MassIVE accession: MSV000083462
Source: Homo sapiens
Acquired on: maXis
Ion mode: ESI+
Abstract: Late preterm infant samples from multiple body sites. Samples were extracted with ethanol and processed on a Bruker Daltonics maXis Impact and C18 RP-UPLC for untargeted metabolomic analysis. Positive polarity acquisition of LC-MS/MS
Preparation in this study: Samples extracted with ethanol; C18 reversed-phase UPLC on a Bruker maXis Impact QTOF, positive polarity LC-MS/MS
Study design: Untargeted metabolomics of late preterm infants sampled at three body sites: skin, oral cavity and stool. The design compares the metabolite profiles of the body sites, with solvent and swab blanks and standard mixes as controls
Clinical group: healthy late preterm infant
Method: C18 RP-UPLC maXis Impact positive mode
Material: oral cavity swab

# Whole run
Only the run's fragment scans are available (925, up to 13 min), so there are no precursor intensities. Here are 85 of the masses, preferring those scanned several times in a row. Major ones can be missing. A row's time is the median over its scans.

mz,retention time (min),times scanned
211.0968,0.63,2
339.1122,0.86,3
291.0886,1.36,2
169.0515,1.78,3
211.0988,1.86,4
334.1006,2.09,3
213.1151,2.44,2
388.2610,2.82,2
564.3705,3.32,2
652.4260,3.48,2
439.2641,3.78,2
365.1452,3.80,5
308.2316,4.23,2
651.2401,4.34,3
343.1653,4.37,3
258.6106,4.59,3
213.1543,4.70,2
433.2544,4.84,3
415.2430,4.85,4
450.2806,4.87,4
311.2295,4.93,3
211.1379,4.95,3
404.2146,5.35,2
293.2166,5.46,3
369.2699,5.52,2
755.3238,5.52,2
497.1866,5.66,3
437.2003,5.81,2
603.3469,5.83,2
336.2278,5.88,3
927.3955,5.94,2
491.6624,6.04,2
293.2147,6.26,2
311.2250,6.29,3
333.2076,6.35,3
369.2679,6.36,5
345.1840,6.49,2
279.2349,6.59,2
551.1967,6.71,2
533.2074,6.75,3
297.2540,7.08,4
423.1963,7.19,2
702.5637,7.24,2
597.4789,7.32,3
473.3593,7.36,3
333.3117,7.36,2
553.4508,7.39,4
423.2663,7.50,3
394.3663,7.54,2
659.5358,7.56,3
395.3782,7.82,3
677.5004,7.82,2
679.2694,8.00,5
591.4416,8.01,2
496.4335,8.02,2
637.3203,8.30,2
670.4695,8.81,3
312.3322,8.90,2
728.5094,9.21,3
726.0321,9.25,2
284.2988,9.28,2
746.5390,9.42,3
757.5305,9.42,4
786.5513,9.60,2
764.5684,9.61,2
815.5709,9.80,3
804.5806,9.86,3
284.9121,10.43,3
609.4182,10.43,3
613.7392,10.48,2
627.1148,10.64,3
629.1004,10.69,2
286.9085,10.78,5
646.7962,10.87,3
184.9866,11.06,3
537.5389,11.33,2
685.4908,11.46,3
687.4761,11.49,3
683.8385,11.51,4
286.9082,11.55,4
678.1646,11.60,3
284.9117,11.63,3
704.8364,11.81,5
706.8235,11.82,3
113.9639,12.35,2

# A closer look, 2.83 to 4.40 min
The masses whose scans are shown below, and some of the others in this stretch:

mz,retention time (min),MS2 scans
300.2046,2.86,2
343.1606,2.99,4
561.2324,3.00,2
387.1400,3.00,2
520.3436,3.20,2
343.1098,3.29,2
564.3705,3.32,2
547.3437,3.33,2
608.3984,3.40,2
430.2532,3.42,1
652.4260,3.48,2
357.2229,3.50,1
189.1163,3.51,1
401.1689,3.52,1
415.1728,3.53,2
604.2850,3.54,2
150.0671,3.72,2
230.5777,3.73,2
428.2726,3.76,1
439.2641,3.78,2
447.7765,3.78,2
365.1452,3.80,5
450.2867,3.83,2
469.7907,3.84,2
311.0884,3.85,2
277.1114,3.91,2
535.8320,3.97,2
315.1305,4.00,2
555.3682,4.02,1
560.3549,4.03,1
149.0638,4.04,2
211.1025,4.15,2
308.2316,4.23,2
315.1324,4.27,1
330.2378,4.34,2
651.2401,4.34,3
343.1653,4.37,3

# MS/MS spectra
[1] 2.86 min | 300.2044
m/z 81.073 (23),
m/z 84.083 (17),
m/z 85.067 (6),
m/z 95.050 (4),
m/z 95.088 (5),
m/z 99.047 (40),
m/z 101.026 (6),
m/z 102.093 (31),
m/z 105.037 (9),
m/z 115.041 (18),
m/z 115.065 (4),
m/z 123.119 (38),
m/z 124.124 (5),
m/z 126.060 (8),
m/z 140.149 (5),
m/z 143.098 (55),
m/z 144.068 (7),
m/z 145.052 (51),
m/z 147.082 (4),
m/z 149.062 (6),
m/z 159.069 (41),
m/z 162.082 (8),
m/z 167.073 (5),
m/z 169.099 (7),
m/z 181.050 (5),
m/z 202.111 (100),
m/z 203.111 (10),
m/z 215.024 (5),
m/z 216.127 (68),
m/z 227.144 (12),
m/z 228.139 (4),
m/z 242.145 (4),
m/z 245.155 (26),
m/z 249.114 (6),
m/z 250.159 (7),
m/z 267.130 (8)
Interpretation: Ion formula probably C13H26N5O3+. The call may need more than this one scan.

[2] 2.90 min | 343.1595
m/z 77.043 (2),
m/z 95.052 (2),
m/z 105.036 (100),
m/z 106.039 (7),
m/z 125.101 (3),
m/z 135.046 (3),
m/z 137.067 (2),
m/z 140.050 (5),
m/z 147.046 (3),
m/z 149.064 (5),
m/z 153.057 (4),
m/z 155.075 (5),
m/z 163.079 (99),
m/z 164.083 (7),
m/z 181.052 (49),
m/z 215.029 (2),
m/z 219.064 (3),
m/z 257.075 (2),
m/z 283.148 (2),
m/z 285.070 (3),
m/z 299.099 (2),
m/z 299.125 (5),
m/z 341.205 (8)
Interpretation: Candidate ion formulas, none certain: C18H23N4OS+, score 0.22.

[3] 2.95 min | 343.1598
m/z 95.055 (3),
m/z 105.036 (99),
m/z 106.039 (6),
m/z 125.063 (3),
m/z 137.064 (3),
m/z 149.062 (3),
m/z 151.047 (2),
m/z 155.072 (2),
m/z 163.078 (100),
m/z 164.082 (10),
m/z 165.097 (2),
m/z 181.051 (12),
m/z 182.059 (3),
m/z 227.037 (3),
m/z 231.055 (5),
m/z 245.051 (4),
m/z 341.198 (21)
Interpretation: Candidate ion formulas, none certain: C18H23N4OS+, score 0.25.

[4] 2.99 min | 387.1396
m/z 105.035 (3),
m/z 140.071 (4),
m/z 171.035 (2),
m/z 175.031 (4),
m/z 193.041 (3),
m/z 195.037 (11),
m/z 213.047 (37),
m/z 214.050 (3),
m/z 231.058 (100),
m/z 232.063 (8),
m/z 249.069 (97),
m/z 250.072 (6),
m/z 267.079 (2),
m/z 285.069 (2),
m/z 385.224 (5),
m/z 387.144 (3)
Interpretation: Reads as metal adduct ion. (p = 0.60)

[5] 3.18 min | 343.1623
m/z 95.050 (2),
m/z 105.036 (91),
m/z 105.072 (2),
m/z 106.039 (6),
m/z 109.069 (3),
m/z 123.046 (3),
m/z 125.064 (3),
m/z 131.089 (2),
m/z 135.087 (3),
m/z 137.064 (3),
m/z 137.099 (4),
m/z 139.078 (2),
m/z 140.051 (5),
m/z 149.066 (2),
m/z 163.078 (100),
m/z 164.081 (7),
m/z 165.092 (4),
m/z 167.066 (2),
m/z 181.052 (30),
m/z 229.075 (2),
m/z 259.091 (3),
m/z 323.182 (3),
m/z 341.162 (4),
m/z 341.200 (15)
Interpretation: Ion formula probably C19H23N2O4+. This scan alone may not settle the call. Some main peaks are unassigned, so the spectrum may be mixed.

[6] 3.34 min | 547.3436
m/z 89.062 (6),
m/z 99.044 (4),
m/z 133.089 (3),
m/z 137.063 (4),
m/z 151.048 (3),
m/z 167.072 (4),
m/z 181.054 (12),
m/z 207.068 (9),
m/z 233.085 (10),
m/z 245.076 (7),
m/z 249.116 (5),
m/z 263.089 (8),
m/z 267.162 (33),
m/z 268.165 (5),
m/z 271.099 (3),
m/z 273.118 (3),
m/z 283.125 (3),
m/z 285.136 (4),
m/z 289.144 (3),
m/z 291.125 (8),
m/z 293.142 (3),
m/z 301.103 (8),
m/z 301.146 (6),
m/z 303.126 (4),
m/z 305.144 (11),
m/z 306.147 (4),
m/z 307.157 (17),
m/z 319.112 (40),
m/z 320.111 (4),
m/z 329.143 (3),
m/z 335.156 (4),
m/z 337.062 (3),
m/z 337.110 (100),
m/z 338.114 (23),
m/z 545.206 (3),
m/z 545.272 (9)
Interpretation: Candidate ion formulas, none certain: C27H51N2O7S+, score 0.20.

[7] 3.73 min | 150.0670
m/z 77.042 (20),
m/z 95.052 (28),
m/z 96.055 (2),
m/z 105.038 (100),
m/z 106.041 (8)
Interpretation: C7H8N3O+; most likely C7H7N3O as [M+H]+. No structure assigned. Some main peaks are unassigned, so the spectrum may be mixed.

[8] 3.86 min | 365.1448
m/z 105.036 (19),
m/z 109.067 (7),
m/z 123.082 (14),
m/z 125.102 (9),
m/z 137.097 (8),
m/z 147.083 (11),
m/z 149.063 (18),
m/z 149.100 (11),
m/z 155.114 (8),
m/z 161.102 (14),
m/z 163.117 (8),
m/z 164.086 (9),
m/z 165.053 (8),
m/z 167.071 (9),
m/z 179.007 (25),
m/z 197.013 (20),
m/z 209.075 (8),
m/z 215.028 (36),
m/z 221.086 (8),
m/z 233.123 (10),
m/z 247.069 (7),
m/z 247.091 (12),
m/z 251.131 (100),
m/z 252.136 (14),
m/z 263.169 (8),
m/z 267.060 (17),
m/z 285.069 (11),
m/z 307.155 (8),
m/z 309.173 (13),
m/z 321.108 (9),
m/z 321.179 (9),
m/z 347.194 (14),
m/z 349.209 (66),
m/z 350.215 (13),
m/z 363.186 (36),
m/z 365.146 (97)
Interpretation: Small ions: 123.082 C8H11O+, 109.067 C7H9O+.

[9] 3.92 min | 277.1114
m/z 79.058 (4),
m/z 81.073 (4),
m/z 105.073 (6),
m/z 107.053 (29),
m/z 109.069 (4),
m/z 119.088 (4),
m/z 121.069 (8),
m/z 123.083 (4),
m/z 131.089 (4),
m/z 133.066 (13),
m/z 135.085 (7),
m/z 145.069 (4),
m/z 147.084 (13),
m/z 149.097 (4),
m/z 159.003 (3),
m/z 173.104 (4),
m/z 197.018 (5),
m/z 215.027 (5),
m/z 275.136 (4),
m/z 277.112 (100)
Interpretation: Neutral losses: C5H8O4 to 145.069. Candidate ion formulas, none certain: C13H17N4OS+, score 0.18; C12H21O5S+, score 0.10.

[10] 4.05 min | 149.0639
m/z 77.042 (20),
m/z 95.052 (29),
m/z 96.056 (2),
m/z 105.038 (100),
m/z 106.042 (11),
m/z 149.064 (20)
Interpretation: Candidate ion formulas, none certain: C6H13O2S+, score 0.13.

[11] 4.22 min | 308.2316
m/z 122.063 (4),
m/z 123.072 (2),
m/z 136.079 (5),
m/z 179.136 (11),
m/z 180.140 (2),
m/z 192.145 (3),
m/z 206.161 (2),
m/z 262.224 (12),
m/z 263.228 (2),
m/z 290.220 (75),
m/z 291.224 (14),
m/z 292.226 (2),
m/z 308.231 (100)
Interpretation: Neutral losses: H2O to 290.220, CH2O2 to 262.224. Candidate ion formulas, none certain: C17H30N3O2+, score 0.44.

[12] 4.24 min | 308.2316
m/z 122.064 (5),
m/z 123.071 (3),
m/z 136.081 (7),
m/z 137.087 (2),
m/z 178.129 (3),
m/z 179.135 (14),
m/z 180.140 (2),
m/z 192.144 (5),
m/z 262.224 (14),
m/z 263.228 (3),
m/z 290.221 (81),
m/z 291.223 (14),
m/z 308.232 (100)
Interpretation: Neutral losses: H2O to 290.221, CH2O2 to 262.224. Candidate ion formulas, none certain: C17H30N3O2+, score 0.41.

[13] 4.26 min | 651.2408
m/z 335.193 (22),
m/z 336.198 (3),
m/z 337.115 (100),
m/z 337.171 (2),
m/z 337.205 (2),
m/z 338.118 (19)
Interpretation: Ion formula probably C34H36N4NaO8+. (p = 0.64)

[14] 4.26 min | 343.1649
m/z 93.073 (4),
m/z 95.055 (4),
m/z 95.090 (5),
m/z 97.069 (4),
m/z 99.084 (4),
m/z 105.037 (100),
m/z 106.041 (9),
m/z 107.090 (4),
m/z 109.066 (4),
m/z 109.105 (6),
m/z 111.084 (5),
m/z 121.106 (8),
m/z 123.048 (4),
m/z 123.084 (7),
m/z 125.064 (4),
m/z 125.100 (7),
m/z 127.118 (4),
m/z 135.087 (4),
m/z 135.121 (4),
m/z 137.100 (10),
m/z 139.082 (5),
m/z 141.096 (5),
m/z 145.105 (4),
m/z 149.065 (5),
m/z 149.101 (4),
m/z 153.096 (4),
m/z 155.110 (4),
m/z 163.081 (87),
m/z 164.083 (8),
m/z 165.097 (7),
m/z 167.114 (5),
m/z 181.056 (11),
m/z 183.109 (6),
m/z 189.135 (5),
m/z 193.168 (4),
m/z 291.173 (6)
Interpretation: Ion formula probably C19H23N2O4+. Some main peaks are unassigned, so the spectrum may be mixed.

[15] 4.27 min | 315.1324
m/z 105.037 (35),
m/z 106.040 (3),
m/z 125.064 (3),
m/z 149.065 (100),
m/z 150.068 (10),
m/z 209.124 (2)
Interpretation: Ion formula probably C17H19N2O4+. This scan alone may not settle the call. Some main peaks are unassigned, so the spectrum may be mixed.

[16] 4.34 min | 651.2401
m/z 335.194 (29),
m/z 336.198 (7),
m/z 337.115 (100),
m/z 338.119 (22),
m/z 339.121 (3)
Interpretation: Ion formula probably C34H36N4NaO8+. (p = 0.64)

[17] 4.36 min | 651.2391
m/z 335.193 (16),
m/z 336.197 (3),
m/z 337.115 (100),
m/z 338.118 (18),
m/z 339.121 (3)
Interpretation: Ion formula probably C34H36N4NaO8+. (p = 0.64)

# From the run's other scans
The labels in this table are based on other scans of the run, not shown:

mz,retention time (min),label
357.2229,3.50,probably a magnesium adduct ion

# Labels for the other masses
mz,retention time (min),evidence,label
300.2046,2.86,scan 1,tentatively C13H26N5O3+
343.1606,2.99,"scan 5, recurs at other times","tentatively C19H23N2O4+ (the spectrum may be mixed) (perhaps background, or a peak's tail)"
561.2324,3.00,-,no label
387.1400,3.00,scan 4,probably a metal adduct ion
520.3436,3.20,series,"likely an ethoxylated polymer, one of a series with steps of C2H4O"
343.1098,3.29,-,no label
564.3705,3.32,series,"likely an ethoxylated polymer, one of a series with steps of C2H4O"
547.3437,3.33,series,"likely an ethoxylated polymer, one of a series with steps of C2H4O"
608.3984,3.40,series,"likely an ethoxylated polymer, one of a series with steps of C2H4O"
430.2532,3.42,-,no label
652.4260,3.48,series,"likely an ethoxylated polymer, one of a series with steps of C2H4O"
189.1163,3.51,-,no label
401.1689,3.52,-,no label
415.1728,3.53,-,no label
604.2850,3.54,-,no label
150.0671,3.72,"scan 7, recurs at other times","probably C7H7N3O [M+H]+ (the spectrum may be mixed) (perhaps background, or a peak's tail)"
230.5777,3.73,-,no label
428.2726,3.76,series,"likely an ethoxylated polymer, one of a series with steps of C2H4O"
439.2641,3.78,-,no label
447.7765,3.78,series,"likely an ethoxylated polymer, one of a series with steps of C2H4O"
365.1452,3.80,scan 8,no label
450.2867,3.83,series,"likely an ethoxylated polymer, one of a series with steps of C2H4O"
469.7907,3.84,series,"likely an ethoxylated polymer, one of a series with steps of C2H4O"
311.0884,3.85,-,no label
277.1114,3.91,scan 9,no label
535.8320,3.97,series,"likely an ethoxylated polymer, one of a series with steps of C2H4O"
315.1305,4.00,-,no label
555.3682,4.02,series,"likely an ethoxylated polymer, one of a series with steps of C2H4O"
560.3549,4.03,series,"likely an ethoxylated polymer, one of a series with steps of C2H4O"
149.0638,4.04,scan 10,no label
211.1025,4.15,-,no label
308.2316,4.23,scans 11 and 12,no label
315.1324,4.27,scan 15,tentatively C17H19N2O4+ (the spectrum may be mixed)
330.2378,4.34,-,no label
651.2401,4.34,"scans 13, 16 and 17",tentatively C34H36N4NaO8+
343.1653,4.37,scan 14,tentatively C19H23N2O4+ (the spectrum may be mixed)